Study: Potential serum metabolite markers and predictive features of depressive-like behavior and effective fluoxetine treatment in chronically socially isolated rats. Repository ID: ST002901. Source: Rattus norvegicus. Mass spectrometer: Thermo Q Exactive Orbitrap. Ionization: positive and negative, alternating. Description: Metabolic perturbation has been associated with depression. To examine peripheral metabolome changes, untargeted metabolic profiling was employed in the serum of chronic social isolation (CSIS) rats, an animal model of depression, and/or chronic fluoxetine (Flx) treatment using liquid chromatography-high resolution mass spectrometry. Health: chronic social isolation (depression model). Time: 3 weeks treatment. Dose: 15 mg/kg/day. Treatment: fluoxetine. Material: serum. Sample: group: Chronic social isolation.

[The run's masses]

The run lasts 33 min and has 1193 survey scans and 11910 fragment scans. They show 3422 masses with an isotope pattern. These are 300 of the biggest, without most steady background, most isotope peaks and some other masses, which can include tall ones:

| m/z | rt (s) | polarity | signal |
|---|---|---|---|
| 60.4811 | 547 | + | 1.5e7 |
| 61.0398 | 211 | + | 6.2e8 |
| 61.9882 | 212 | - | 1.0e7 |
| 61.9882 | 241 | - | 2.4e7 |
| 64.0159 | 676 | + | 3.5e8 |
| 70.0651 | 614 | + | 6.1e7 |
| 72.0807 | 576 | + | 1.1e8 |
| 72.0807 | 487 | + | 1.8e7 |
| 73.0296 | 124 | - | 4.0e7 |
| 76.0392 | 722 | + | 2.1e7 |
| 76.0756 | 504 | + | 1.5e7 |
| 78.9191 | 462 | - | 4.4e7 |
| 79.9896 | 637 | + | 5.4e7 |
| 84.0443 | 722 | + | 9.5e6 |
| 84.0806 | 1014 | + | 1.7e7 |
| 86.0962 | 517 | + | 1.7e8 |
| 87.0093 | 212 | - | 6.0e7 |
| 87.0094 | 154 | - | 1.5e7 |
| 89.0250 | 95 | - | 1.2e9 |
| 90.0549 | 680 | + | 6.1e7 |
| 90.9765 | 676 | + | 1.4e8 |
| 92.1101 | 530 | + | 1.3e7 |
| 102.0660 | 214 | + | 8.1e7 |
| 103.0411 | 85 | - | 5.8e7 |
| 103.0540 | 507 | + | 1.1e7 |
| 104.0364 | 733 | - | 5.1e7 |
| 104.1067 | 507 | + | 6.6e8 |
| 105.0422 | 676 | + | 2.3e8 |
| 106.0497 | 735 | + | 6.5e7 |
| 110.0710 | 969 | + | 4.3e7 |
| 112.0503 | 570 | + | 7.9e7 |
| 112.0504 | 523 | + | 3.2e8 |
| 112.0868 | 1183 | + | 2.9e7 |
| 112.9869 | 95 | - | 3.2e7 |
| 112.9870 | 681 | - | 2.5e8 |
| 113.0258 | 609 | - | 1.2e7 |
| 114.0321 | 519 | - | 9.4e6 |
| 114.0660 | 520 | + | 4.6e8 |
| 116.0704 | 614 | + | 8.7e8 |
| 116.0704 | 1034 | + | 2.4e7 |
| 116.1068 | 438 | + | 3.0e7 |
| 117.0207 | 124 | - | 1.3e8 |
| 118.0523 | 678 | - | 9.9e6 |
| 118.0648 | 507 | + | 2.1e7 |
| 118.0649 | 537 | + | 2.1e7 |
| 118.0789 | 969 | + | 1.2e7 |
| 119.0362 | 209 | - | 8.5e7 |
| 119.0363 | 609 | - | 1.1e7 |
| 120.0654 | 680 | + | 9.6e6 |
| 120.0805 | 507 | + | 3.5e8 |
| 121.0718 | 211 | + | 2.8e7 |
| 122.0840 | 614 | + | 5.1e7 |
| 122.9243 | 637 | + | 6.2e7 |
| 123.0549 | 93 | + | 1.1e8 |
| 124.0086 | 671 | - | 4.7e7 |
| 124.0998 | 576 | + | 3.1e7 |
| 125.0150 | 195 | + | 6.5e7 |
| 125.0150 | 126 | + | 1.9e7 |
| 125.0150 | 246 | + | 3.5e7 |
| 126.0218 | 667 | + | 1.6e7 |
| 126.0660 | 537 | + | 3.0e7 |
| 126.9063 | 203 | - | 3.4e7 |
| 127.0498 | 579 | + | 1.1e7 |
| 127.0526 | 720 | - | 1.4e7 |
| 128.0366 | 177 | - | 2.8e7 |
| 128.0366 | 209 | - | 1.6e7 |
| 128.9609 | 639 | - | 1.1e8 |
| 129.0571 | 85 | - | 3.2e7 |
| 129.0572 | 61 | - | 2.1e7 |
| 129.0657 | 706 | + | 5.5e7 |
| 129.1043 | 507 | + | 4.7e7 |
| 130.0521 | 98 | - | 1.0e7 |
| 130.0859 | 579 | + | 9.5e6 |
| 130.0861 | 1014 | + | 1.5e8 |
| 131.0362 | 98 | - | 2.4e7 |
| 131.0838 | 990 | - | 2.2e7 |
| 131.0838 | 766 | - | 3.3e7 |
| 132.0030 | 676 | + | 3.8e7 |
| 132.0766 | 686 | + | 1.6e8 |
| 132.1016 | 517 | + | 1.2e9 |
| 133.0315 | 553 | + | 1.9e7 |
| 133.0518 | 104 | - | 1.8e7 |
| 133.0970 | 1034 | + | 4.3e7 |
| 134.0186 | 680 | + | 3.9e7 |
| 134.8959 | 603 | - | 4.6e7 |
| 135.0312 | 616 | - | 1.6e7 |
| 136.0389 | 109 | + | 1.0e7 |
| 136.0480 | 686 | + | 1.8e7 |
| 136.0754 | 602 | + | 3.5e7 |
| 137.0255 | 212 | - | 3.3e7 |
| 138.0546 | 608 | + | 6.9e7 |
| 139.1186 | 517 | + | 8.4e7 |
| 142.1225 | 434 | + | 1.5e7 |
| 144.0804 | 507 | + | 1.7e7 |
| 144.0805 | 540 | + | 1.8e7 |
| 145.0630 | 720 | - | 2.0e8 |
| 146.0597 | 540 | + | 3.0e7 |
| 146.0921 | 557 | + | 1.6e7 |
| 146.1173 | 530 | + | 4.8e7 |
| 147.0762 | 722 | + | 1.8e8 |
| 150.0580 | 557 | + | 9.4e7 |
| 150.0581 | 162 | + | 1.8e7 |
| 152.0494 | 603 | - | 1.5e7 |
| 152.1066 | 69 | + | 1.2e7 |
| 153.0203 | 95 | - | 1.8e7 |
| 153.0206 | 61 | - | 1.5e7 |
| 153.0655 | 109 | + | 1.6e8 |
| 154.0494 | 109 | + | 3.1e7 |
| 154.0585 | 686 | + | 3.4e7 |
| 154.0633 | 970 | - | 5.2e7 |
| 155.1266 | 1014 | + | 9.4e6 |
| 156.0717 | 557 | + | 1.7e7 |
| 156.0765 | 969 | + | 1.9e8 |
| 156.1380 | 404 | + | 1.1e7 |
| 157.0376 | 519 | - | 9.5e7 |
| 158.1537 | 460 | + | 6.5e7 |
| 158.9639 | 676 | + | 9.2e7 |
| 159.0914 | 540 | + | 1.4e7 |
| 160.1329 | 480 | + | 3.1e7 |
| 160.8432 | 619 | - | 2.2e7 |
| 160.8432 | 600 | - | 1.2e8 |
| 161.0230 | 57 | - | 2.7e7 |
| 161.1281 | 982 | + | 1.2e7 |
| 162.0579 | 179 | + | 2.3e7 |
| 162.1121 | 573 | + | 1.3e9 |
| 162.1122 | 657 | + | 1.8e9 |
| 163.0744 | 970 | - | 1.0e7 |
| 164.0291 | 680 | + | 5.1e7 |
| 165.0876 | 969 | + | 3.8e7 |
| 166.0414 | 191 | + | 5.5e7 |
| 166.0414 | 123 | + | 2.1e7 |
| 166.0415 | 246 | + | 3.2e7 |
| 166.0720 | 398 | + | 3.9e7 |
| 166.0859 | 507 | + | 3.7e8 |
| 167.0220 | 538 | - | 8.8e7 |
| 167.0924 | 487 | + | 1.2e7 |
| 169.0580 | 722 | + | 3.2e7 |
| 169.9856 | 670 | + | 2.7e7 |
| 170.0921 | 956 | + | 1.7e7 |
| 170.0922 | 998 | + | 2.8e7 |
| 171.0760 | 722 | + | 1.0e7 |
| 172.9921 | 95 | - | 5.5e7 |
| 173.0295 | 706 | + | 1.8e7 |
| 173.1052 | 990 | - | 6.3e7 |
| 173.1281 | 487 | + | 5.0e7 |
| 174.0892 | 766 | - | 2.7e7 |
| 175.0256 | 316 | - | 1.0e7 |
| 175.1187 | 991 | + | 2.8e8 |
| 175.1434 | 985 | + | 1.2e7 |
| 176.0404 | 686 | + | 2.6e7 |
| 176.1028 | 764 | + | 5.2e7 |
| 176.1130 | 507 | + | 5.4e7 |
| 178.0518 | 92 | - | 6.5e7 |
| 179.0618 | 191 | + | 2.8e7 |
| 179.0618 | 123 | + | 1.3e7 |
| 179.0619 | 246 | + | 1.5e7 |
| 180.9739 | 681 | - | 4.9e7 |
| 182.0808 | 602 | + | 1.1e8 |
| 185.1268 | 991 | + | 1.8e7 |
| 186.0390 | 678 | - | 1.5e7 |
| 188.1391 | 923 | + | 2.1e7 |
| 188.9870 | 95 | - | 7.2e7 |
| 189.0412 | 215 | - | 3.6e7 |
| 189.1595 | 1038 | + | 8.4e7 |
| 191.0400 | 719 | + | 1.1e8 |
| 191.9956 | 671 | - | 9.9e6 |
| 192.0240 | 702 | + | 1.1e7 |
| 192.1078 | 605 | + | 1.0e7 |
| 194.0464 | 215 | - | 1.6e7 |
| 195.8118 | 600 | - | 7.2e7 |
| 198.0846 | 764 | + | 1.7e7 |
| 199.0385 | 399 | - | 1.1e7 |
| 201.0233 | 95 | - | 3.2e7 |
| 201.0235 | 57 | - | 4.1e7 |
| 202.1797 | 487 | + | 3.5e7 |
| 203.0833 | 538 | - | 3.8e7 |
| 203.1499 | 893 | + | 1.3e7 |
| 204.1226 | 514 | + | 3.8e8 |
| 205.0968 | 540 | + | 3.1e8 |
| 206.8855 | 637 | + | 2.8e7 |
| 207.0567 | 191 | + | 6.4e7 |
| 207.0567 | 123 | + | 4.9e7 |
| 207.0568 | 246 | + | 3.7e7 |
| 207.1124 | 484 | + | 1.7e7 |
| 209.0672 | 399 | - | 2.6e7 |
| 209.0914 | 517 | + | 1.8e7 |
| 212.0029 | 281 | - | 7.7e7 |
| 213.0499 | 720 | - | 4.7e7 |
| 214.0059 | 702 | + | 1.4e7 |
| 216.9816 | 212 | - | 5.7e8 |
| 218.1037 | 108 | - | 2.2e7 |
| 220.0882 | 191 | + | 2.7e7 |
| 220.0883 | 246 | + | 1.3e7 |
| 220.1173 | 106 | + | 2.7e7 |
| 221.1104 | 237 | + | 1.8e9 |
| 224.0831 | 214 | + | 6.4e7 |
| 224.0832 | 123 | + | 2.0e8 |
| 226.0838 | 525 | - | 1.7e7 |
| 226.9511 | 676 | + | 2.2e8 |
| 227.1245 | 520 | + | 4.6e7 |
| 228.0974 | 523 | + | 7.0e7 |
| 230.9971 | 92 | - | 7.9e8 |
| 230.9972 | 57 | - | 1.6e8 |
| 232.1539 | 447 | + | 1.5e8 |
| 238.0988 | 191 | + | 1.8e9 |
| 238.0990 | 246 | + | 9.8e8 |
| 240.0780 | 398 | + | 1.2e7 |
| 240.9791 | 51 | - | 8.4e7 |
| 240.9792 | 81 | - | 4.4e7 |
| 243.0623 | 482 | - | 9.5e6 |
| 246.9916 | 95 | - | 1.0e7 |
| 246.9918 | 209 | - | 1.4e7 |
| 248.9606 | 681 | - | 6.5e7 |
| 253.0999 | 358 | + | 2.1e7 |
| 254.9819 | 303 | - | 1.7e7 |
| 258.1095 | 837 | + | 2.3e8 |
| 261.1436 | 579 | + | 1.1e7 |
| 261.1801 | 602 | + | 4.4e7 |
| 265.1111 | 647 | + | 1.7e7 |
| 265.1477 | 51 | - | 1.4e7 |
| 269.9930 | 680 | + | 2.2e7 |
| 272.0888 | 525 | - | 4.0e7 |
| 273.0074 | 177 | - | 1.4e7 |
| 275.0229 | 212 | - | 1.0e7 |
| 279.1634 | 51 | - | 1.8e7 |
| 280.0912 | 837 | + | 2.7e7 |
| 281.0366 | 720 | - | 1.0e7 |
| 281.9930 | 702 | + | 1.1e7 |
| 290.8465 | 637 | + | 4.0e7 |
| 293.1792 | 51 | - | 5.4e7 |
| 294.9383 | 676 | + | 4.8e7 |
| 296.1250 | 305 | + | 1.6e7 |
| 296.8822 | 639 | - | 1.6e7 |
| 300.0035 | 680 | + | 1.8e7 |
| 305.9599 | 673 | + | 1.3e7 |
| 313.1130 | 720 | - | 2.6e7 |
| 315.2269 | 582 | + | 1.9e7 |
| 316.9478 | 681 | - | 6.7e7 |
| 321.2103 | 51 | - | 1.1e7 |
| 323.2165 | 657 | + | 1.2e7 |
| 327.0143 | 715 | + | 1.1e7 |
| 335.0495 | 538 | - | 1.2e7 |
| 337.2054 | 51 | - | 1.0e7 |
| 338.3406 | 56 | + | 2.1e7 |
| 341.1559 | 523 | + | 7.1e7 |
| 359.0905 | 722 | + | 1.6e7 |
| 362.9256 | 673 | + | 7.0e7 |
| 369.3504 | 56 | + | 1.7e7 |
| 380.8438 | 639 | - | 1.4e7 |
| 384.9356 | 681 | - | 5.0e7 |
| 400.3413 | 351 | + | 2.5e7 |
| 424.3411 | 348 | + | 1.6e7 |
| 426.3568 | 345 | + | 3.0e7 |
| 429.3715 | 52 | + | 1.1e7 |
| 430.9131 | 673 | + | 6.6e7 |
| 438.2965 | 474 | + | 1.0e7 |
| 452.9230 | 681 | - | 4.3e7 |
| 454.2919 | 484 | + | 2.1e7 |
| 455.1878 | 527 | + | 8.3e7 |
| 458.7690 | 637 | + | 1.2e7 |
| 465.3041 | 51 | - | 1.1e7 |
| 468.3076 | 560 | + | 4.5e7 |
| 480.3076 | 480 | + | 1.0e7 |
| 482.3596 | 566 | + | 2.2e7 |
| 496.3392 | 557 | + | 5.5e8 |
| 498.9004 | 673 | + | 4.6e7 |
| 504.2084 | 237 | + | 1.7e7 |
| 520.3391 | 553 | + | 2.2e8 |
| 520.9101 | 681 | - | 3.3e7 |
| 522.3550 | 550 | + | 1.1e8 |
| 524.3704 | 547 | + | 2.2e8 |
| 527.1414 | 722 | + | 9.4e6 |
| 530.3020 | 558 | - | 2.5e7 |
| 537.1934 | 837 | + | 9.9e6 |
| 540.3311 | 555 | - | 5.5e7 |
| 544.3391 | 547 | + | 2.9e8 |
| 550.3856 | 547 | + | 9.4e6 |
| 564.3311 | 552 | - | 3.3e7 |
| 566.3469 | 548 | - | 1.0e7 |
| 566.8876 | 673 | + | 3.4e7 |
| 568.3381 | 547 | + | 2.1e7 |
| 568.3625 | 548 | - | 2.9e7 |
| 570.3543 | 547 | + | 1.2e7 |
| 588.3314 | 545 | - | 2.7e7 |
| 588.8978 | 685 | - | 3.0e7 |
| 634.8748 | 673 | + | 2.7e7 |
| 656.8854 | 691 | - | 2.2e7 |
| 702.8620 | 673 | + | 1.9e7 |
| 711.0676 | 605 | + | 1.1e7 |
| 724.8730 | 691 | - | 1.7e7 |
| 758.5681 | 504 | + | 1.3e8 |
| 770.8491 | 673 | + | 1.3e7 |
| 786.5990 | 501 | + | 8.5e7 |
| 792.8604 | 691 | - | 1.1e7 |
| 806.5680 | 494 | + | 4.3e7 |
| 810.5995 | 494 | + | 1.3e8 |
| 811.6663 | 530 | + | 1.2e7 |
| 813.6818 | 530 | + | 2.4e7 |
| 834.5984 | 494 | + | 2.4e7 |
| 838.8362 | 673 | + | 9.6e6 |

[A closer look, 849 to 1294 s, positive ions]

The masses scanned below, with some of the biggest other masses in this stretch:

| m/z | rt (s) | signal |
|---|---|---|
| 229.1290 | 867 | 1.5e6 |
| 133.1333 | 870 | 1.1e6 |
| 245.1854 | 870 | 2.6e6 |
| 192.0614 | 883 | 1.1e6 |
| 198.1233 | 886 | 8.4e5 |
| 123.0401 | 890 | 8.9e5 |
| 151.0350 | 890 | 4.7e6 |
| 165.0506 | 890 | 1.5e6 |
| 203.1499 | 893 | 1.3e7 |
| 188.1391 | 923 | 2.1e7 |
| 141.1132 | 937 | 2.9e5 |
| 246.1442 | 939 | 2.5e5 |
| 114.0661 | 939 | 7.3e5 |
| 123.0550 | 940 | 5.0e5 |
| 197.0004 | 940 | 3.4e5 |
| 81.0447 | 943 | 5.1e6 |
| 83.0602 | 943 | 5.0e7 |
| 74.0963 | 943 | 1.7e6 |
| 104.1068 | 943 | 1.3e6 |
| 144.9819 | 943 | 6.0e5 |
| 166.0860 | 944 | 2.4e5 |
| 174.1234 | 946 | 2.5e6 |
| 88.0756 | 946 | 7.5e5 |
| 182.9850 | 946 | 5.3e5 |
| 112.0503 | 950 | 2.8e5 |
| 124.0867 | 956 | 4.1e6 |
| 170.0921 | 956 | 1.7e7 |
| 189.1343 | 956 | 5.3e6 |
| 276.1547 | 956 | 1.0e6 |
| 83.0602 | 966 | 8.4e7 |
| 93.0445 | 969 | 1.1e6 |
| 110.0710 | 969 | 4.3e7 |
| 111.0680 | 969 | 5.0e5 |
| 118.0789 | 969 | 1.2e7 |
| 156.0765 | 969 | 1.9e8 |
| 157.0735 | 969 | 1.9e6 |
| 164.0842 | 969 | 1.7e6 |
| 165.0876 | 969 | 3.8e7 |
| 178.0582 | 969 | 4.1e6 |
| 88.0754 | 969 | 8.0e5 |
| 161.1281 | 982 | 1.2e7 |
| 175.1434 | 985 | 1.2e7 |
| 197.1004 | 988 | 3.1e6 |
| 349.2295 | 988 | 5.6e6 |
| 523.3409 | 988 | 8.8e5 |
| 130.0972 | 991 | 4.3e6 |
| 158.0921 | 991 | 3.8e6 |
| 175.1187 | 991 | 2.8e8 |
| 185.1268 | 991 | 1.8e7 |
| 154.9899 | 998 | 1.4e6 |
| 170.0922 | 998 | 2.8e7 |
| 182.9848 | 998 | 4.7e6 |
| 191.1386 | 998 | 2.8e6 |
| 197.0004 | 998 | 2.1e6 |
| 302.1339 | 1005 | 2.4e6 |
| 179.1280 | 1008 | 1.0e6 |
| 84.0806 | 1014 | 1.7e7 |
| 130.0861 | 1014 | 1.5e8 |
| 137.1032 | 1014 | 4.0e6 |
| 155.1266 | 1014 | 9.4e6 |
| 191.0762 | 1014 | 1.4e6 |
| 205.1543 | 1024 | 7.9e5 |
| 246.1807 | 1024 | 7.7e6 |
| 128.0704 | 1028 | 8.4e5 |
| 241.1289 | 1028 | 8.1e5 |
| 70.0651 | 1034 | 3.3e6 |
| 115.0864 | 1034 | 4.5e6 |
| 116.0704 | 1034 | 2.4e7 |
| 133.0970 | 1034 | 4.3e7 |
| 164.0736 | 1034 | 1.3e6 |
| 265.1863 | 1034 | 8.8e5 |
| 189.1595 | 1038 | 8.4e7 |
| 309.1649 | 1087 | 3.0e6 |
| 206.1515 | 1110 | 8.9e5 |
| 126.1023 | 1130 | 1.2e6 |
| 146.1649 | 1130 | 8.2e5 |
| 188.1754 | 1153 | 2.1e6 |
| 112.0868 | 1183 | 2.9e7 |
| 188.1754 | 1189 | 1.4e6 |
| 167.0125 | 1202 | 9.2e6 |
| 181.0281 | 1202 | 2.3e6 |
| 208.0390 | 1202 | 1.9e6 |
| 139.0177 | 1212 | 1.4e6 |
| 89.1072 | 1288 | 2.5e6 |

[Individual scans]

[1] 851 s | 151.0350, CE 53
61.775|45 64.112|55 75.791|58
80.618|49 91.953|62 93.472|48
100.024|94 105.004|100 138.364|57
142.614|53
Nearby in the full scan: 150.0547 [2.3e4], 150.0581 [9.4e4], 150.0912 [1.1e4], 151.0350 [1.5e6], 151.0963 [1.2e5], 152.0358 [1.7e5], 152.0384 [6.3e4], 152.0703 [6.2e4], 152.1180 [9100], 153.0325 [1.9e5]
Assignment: Probably not a sample metabolite as such: magnesium adduct ion, MgC5H7N2O2+. This scan alone may not settle the call. (p = 0.79)

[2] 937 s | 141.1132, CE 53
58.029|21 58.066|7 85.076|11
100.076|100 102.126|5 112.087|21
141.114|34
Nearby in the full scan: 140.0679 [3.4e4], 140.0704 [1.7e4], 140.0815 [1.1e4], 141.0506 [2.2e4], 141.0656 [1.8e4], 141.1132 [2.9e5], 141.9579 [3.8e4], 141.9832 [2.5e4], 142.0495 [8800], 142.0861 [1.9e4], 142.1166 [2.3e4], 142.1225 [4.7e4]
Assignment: Ion formula C6H13N4+; adduct and structure open. Much of the strong signal is not assigned to this ion.

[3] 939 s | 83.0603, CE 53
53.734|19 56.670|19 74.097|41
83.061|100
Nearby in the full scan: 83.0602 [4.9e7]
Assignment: Ion formula C4H7N2+; adduct and structure open. This scan alone may not settle the call.

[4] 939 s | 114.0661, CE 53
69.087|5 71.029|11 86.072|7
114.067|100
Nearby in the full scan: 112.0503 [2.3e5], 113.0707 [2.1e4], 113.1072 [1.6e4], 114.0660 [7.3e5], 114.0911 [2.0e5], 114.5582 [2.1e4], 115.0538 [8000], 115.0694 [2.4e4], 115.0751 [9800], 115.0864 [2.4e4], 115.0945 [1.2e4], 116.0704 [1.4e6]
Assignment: Tentative composition C4H8N3O+.

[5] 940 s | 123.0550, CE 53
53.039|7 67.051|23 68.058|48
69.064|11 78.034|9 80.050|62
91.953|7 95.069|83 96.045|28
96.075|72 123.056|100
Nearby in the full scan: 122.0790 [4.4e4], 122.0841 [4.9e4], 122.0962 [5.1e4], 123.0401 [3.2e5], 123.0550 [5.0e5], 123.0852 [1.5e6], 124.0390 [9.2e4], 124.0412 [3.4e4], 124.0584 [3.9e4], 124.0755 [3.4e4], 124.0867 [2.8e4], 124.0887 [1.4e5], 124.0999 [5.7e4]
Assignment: Ion formula C6H7N2O+; adduct and structure open. The spectrum may be mixed.

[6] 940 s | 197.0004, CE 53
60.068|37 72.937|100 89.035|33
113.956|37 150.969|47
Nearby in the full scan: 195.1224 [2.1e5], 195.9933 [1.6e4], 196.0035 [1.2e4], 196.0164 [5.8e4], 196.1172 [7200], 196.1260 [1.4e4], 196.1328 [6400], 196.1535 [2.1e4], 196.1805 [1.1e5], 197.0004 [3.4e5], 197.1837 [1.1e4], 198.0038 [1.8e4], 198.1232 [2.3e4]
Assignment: Reads as inorganic or metal-containing ion. (p = 0.65)

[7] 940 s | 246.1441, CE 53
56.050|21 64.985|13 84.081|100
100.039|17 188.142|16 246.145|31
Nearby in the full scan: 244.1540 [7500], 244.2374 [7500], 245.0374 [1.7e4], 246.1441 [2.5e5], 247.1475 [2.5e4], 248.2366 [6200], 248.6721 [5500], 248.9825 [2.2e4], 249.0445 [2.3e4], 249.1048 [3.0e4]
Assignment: Tentative composition C10H20N3O4+. (p = 0.71). Class: Carboxylic acids and derivatives.
Peak assignments: m/z 56.050 C3H6N+ (C7H14N2O4 lost); m/z 84.081 C5H10N+ (C5H10N2O4 lost); m/z 100.039 C4H6NO2+ (C6H14N2O2 lost); m/z 246.145 C10H20N3O4+ (precursor)
Possible structures for C10H19N3O4 [M+H]+ (probability): COC(=O)CNC(=O)C(CCCCN)NC=O (in silico), p=0.09; 2-[(2-acetamidoacetyl)amino]-6-aminohexanoic acid, CC(=O)NCC(=O)NC(CCCCN)C(=O)O (in silico), p=0.03; none of these, p=0.88

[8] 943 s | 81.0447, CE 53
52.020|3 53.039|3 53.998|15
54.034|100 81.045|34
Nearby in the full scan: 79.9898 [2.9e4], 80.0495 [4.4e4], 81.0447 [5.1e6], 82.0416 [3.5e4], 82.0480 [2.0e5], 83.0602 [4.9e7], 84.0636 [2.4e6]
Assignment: Likely formula C4H4N2 ([M+H]+, ion C4H5N2+). (p = 0.90).
Peak assignments: m/z 54.034 C3H4N+ (HCN lost); m/z 81.045 C4H5N2+ (precursor)
Possible structures (probability): Pyrimidine, c1cncnc1 as [M+H]+, p=0.18; 1H-imidazol-5-ylmethanol, OCc1cnc[nH]1 as [M+H-H2O]+, p=0.07; Pyrazine, c1cnccn1 as [M+H]+, p=0.03; none of these, p=0.72

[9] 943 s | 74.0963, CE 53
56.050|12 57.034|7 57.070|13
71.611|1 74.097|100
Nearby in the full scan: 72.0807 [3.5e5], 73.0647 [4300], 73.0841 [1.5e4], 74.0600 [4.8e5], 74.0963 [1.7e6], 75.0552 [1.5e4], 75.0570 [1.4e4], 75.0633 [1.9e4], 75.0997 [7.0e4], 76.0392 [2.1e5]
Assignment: Ion formula C4H12N+; adduct and structure open.

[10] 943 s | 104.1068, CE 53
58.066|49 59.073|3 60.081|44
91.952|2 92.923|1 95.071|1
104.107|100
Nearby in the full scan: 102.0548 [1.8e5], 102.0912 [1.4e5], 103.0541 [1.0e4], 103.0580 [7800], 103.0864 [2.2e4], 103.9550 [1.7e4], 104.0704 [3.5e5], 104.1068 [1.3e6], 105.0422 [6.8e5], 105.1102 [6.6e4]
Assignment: [M]+ of C5H14NO; best candidate, uncertain: Choline, C[N+](C)(C)CCO. (p = 0.59).
Peak assignments: m/z 58.066 C3H8N+ (C2H6O lost); m/z 60.081 C3H10N+ (C2H4O lost); m/z 104.107 C5H14NO+ (precursor)
Possible structures for C5H14NO [M]+ (probability): Choline, C[N+](C)(C)CCO, p=0.59; none of these, p=0.41

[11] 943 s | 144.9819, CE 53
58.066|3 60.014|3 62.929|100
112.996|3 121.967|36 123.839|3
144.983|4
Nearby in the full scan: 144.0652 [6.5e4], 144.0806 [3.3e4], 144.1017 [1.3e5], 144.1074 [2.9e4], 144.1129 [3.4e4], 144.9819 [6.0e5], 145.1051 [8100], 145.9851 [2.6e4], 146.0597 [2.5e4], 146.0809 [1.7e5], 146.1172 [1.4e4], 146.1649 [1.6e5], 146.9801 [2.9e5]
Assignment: Reads as inorganic or metal-containing ion. (p = 0.65)

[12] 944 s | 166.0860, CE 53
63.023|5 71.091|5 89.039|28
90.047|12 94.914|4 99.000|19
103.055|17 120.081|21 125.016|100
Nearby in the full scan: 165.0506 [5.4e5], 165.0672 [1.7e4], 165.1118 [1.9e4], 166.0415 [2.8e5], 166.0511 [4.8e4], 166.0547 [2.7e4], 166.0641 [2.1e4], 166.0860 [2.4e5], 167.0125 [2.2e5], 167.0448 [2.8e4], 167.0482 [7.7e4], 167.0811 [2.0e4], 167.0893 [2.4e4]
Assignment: Ion formula C9H12NO2+; adduct and structure open. Much of the strong signal is not assigned to this ion. The spectrum may be mixed.

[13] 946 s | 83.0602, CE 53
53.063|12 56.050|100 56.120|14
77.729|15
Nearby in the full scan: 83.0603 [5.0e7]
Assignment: Likely formula C4H6N2 ([M+H]+, ion C4H7N2+). This scan alone may not settle the call. (p = 0.90).
Peak assignments: m/z 56.050 C3H6N+ (HCN lost)
Possible structures for C4H6N2 [M+H]+ (probability): Fomepizole, Cc1cn[nH]c1, p=0.34; 4-methylimidazole, Cc1cnc[nH]1, p=0.06; none of these, p=0.60

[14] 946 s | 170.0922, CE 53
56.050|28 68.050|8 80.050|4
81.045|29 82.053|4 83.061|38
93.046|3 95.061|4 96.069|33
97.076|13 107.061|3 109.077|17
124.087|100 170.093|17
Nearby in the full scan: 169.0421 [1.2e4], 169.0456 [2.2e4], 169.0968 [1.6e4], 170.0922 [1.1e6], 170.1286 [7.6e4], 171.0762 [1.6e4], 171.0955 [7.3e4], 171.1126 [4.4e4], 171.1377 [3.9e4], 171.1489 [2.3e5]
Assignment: Likely 1-Methyl-L-histidine, Cn1cnc(CC(N)C(=O)O)c1 (C7H11N3O2, [M+H]+). (p = 0.88).
Peak assignments: m/z 56.050 C3H6N+ (C4H6N2O2 lost); m/z 68.050 C4H6N+ (C3H6N2O2 lost); m/z 81.045 C4H5N2+ from *c1cn(C)cn1; m/z 83.061 C4H7N2+ from *c1cn(C)cn1; m/z 97.076 C5H9N2+ from *Cc1cn(C)cn1; m/z 109.077 C6H9N2+ (CH3NO2 lost); m/z 124.087 C6H10N3+ (CH2O2 lost); m/z 170.093 C7H12N3O2+ (precursor)
Possible structures for C7H11N3O2 [M+H]+ (probability): 1-Methyl-L-histidine, Cn1cnc(CC(N)C(=O)O)c1, p=0.88; none of these, p=0.12

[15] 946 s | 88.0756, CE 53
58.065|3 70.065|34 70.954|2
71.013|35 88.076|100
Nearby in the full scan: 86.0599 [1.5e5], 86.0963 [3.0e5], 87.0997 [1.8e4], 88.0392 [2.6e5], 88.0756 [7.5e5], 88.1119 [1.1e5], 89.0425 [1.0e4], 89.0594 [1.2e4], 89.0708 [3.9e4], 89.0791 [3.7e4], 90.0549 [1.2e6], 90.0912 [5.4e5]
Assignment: Likely formula C4H9NO ([M+H]+, ion C4H10NO+).

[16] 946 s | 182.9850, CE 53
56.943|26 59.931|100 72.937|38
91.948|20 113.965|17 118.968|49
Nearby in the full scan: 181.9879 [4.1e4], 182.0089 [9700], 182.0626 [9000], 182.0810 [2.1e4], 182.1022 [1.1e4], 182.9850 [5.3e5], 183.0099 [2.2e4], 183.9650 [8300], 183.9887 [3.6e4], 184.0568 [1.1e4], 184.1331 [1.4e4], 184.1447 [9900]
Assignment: Reads as inorganic or metal-containing ion. (p = 0.80)

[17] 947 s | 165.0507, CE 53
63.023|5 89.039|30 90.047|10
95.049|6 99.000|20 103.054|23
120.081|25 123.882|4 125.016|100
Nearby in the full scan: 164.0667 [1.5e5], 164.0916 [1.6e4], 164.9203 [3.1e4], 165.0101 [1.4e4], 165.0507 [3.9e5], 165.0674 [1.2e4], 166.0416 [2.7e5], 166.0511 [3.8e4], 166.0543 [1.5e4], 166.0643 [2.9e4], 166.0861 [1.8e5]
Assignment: No confident formula. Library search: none.

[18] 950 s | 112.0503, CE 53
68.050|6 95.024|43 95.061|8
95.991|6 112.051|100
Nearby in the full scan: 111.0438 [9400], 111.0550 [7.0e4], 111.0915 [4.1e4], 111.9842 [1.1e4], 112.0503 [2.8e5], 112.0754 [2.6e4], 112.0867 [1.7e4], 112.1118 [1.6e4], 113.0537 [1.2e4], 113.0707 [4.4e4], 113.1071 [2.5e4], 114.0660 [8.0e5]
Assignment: Likely formula C4H5N3O ([M+H]+, ion C4H6N3O+). (p = 0.86).
Peak assignments: m/z 95.024 C4H3N2O+ (NH3 lost); m/z 112.051 C4H6N3O+ (precursor)
Possible structures for C4H5N3O [M+H]+ (probability): Cytosine, N=c1ccnc(O)[nH]1, p=0.27; none of these, p=0.73

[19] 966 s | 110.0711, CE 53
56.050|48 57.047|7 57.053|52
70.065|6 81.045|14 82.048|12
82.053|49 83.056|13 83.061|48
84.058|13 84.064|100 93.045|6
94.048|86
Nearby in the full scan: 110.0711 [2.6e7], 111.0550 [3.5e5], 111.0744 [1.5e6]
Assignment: Ion formula C5H8N3+; adduct and structure open. Possibly formed in the source. Much of the strong signal is not assigned to this ion.

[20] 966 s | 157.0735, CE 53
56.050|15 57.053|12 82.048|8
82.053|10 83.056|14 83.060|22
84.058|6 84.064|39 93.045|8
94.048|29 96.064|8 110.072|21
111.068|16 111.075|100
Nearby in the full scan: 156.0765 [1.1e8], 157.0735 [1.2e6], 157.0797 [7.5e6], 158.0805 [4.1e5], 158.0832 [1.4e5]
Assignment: Tentative composition C5H14KN2O+. This ion alone may not settle the call. Much of the strong signal is not assigned to this ion. The spectrum may be mixed.

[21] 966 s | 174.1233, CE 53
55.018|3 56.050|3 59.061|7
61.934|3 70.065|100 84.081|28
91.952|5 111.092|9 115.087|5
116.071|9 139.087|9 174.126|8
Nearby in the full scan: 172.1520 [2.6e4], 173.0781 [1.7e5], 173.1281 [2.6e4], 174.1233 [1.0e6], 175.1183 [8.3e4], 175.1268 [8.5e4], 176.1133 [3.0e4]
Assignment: [M+H]+ of C7H15N3O2; best candidate, uncertain: NIO, CC(=N)NCCCC(N)C(=O)O. (p = 0.59).
Peak assignments: m/z 59.061 C2H7N2+ (C5H9NO2 lost); m/z 70.065 C4H8N+ (C3H8N2O2 lost); m/z 84.081 C5H10N+ (C2H6N2O2 lost); m/z 111.092 C6H11N2+ (CH5NO2 lost); m/z 115.087 C5H11N2O+ (C2H5NO lost); m/z 116.071 C5H10NO2+ (C2H6N2 lost); m/z 139.087 C7H11N2O+ (H2O + NH3 lost); m/z 174.126 C7H16N3O2+ (precursor)
Possible structures for C7H15N3O2 [M+H]+ (probability): NIO, CC(=N)NCCCC(N)C(=O)O, p=0.59; 5-amino-2-(2-aminoethylideneamino)pentanoic acid, NCC=NC(CCCN)C(=O)O, p=0.03; none of these, p=0.38

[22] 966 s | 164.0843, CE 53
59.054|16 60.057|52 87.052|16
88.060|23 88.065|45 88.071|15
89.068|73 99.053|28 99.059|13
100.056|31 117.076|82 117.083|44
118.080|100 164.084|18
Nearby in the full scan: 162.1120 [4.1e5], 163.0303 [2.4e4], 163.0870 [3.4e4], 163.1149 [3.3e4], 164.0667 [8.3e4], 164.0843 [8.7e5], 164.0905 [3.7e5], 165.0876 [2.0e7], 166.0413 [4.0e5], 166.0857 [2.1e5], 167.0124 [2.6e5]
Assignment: Precursor loses CH2O2 to 118.080. No confident formula. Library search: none.

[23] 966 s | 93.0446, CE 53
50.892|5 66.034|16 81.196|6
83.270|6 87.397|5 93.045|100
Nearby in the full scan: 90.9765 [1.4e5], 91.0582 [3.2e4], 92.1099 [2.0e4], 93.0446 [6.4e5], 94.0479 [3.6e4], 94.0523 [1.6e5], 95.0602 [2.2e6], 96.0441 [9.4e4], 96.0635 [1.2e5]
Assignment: Ion formula C5H5N2+; adduct and structure open. This scan alone may not settle the call.

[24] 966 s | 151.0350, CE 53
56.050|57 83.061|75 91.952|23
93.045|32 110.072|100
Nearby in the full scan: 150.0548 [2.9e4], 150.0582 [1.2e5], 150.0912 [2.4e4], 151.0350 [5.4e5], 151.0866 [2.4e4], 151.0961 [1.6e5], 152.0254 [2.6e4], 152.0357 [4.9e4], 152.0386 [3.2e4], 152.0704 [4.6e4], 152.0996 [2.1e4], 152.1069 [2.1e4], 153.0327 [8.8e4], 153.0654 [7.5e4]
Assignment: No confident formula. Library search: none.

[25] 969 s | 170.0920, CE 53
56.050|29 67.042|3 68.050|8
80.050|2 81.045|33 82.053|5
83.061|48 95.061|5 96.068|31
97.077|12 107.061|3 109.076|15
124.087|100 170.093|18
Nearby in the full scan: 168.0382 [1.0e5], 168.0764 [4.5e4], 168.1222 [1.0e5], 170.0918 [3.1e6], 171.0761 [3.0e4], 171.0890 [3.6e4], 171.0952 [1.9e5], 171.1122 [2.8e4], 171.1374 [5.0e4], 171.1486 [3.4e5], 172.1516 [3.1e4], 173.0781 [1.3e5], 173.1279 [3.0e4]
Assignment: Likely 1-Methyl-L-histidine, Cn1cnc(CC(N)C(=O)O)c1 (C7H11N3O2, [M+H]+). (p = 0.88).
Peak assignments: m/z 56.050 C3H6N+ (C4H6N2O2 lost); m/z 68.050 C4H6N+ (C3H6N2O2 lost); m/z 81.045 C4H5N2+ from *c1cn(C)cn1; m/z 83.061 C4H7N2+ from *c1cn(C)cn1; m/z 95.061 C5H7N2+ from *Cc1cn(C)cn1; m/z 97.077 C5H9N2+ from *Cc1cn(C)cn1; m/z 109.076 C6H9N2+ (CH3NO2 lost); m/z 124.087 C6H10N3+ (CH2O2 lost); m/z 170.093 C7H12N3O2+ (precursor)
Possible structures for C7H11N3O2 [M+H]+ (probability): 1-Methyl-L-histidine, Cn1cnc(CC(N)C(=O)O)c1, p=0.88; none of these, p=0.12

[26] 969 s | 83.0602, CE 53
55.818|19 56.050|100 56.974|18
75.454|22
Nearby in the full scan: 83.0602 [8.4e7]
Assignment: Ion formula C4H7N2+; adduct and structure open. Possibly formed in the source. (p = 0.98).
Peak assignments: m/z 56.050 C3H6N+ (HCN lost)

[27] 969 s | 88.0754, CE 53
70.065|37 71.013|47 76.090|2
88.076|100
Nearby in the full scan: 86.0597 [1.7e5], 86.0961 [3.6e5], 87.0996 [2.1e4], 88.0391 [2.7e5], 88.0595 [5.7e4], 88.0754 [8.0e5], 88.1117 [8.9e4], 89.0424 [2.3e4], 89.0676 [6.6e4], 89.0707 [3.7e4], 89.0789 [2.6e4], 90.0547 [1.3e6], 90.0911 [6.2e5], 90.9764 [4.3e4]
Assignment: Likely formula C4H9NO ([M+H]+, ion C4H10NO+).

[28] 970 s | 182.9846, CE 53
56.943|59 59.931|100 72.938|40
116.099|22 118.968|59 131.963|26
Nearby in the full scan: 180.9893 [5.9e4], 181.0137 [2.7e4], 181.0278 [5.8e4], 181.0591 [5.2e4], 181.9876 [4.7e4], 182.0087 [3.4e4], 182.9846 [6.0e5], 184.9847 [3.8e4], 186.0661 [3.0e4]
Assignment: Reads as inorganic or metal-containing ion. (p = 0.80)

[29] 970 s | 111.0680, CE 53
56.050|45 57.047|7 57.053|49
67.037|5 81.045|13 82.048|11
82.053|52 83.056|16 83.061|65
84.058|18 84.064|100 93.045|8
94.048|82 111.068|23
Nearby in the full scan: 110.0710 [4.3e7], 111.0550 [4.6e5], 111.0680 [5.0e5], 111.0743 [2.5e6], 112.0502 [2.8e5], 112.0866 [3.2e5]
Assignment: No confident formula. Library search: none. The spectrum may be mixed.

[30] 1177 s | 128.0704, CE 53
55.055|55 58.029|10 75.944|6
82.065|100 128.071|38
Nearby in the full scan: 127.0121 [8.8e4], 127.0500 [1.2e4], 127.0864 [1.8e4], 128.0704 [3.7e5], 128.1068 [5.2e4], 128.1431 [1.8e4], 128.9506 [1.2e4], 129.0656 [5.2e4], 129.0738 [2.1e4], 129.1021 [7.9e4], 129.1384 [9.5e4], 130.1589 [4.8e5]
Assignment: Likely formula C6H9NO2 ([M+H]+, ion C6H10NO2+). (p = 0.71).
Peak assignments: m/z 55.055 C4H7+ (C2H3NO2 lost); m/z 58.029 C2H4NO+ (C4H6O lost); m/z 82.065 C5H8N+ (CH2O2 lost); m/z 128.071 C6H10NO2+ (precursor)
Possible structures for C6H9NO2 [M+H]+ (probability): 4-Methylene-proline, C=C1CNC(C(=O)O)C1, p=0.24; 2,3,4,5-tetrahydropyridine-2-carboxylic acid, O=C(O)C1CCCC=N1, p=0.11; Baikiain, O=C(O)C1CC=CCN1, p=0.05; none of these, p=0.60

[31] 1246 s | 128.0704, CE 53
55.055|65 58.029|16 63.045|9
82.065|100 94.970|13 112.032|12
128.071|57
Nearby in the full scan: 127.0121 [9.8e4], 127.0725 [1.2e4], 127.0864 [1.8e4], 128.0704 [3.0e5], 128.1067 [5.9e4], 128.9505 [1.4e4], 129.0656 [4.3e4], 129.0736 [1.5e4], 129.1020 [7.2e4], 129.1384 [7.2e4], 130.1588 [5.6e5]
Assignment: Ion formula C6H10NO2+; adduct and structure open. (p = 0.96).
Peak assignments: m/z 55.055 C4H7+ (C2H3NO2 lost); m/z 58.029 C2H4NO+ (C4H6O lost); m/z 63.045 C2H7O2+ (C4H3N lost); m/z 82.065 C5H8N+ (CH2O2 lost); m/z 128.071 C6H10NO2+ (precursor)
Possible structures for C6H9NO2 [M+H]+ (probability): 2,3,4,5-tetrahydropyridine-2-carboxylic acid, O=C(O)C1CCCC=N1, p=0.17; 4-Methylene-proline, C=C1CNC(C(=O)O)C1, p=0.12; 3-azabicyclo[3.1.0]hexane-2-carboxylic acid, O=C(O)C1NCC2CC21, p=0.05; none of these, p=0.66

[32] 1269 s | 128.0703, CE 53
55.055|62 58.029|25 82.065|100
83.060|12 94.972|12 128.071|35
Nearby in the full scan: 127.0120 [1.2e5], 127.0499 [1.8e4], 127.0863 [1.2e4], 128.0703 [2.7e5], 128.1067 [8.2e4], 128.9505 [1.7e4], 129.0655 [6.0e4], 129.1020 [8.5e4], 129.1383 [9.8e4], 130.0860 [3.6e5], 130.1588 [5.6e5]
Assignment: Ion formula C6H10NO2+; adduct and structure open. (p = 0.98).
Peak assignments: m/z 55.055 C4H7+ (C2H3NO2 lost); m/z 58.029 C2H4NO+ (C4H6O lost); m/z 82.065 C5H8N+ (CH2O2 lost); m/z 128.071 C6H10NO2+ (precursor)
Possible structures for C6H9NO2 [M+H]+ (probability): 2,3,4,5-tetrahydropyridine-2-carboxylic acid, O=C(O)C1CCCC=N1, p=0.24; 4-Methylene-proline, C=C1CNC(C(=O)O)C1, p=0.09; Baikiain, O=C(O)C1CC=CCN1, p=0.04; none of these, p=0.63

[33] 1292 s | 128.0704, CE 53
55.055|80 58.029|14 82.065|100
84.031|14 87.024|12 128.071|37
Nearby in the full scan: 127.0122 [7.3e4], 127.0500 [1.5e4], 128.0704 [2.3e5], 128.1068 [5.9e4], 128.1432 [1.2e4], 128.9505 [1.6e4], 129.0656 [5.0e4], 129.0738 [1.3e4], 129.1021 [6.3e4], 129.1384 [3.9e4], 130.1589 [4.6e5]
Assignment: Ion formula C6H10NO2+; adduct and structure open. (p = 0.98).
Peak assignments: m/z 55.055 C4H7+ (C2H3NO2 lost); m/z 58.029 C2H4NO+ (C4H6O lost); m/z 82.065 C5H8N+ (CH2O2 lost); m/z 128.071 C6H10NO2+ (precursor)
Possible structures for C6H9NO2 [M+H]+ (probability): 2,3,4,5-tetrahydropyridine-2-carboxylic acid, O=C(O)C1CCCC=N1, p=0.24; 4-Methylene-proline, C=C1CNC(C(=O)O)C1, p=0.12; Baikiain, O=C(O)C1CC=CCN1, p=0.06; none of these, p=0.58

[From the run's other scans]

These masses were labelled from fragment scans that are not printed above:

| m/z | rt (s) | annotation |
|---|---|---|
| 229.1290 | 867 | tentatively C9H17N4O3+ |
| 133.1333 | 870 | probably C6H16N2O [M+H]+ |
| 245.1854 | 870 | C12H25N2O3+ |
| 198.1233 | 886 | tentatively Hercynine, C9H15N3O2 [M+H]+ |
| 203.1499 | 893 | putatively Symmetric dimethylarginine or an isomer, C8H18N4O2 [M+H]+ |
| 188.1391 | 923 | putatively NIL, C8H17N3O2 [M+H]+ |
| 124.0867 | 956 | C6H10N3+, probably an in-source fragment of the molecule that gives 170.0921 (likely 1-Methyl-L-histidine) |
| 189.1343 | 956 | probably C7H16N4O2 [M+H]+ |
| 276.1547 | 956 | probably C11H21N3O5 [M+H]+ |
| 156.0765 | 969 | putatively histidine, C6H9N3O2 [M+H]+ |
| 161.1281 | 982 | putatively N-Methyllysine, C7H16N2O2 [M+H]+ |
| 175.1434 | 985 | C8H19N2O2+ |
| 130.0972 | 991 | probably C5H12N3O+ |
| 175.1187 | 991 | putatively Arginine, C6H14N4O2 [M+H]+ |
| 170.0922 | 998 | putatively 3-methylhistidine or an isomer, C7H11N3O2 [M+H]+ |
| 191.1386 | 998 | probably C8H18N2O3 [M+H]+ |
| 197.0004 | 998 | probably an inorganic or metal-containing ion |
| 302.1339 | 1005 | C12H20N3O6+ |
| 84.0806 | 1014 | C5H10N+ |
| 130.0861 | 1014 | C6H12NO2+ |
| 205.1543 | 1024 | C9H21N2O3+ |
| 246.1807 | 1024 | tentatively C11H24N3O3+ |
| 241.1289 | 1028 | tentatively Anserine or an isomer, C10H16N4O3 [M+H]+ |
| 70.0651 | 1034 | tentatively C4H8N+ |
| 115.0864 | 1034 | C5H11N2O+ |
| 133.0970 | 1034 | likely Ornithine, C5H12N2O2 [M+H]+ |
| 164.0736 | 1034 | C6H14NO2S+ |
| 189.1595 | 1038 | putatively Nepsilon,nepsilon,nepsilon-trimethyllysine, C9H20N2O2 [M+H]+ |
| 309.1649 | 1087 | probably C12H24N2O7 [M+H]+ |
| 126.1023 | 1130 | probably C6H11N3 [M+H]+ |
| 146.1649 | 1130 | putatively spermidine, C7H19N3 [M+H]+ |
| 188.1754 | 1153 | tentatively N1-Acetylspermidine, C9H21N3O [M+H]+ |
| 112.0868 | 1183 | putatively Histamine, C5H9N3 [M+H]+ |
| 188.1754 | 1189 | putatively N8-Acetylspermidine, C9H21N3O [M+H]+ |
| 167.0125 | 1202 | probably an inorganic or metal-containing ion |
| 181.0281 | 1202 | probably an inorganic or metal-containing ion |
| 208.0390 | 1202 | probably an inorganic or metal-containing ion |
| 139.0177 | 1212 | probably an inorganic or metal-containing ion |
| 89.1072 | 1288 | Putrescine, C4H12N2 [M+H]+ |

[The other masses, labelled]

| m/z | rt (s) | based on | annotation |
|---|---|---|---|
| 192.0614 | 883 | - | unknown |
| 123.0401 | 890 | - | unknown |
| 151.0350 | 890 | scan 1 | probably a magnesium adduct ion |
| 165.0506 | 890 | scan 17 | unknown |
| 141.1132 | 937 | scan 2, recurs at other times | probably C6H13N4+ (the spectrum may be mixed) (perhaps background, or a peak's tail) |
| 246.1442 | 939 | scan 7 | tentatively C10H20N3O4+ |
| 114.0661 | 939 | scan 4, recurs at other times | tentatively C4H8N3O+ (perhaps background, or a peak's tail) |
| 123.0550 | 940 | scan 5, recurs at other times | probably C6H7N2O+ (the spectrum may be mixed) (perhaps background, or a peak's tail) |
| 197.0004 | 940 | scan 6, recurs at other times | probably an inorganic or metal-containing ion (perhaps background, or a peak's tail) |
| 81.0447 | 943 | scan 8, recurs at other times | probably C4H4N2 [M+H]+ (perhaps background, or a peak's tail) |
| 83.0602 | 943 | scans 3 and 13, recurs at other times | probably C4H6N2 [M+H]+ (perhaps background, or a peak's tail) |
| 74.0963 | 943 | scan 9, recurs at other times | probably C4H12N+ (perhaps background, or a peak's tail) |
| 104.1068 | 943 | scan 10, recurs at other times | tentatively Choline, C5H14NO [M]+ (perhaps background, or a peak's tail) |
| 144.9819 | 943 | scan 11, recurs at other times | probably an inorganic or metal-containing ion (perhaps background, or a peak's tail) |
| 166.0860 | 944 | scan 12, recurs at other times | probably C9H12NO2+ (the spectrum may be mixed) (perhaps background, or a peak's tail) |
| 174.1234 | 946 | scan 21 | tentatively NIO, C7H15N3O2 [M+H]+ |
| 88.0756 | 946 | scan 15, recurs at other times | probably C4H9NO [M+H]+ (perhaps background, or a peak's tail) |
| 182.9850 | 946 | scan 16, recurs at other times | probably an inorganic or metal-containing ion (perhaps background, or a peak's tail) |
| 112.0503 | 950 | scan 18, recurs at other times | probably C4H5N3O [M+H]+ (perhaps background, or a peak's tail) |
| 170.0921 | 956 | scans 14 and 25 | likely 1-Methyl-L-histidine, C7H11N3O2 [M+H]+ |
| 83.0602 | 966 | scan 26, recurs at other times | probably C4H7N2+ (perhaps background, or a peak's tail) |
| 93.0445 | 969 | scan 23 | probably C5H5N2+ |
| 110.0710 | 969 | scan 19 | probably C5H8N3+ (the spectrum may be mixed) |
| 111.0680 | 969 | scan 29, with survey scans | probably an isotope peak of 110.0710 |
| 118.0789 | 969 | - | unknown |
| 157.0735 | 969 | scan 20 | tentatively C5H14KN2O+ (the spectrum may be mixed) |
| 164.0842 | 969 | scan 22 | unknown |
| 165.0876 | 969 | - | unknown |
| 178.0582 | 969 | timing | probably [M+Na]+ of the molecule that gives 156.0765 (putatively histidine) |
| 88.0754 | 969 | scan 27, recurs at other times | probably C4H9NO [M+H]+ (perhaps background, or a peak's tail) |
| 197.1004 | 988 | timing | probably [M+Na]+ of the molecule that gives 175.1187 (putatively Arginine) |
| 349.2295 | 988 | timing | probably [2M+H]+ of the molecule that gives 175.1187 (putatively Arginine) |
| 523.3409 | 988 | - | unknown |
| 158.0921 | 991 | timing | probably [M+H-NH3]+ of the molecule that gives 175.1187 (putatively Arginine) |
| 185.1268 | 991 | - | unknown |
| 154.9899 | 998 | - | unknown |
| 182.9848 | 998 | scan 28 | probably an inorganic or metal-containing ion |
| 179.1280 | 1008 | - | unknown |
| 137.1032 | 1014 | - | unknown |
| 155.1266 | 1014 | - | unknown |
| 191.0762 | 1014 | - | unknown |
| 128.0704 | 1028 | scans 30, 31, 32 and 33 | probably C6H9NO2 [M+H]+ |
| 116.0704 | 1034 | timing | probably [M+H-NH3]+ of the molecule that gives 133.0970 (likely Ornithine) |
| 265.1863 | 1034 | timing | probably [2M+H]+ of the molecule that gives 133.0970 (likely Ornithine) |
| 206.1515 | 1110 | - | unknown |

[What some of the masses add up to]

- At 956 s, 2 masses probably come from one molecule, likely 1-Methyl-L-histidine (C7H11N3O2): 170.0921 [M+H]+ and 124.0867 fragment.
- At 969 s, 2 masses probably come from one molecule, putatively histidine (C6H9N3O2): 156.0765 [M+H]+ and 178.0582 [M+Na]+.
- At 991 s, 4 masses probably come from one molecule, putatively Arginine (C6H14N4O2): 175.1187 [M+H]+, 197.1004 [M+Na]+, 349.2295 [2M+H]+ and 158.0921 [M+H-NH3]+.
- At 1034 s, 3 masses probably come from one molecule, likely Ornithine (C5H12N2O2): 133.0970 [M+H]+, 265.1863 [2M+H]+ and 116.0704 [M+H-NH3]+.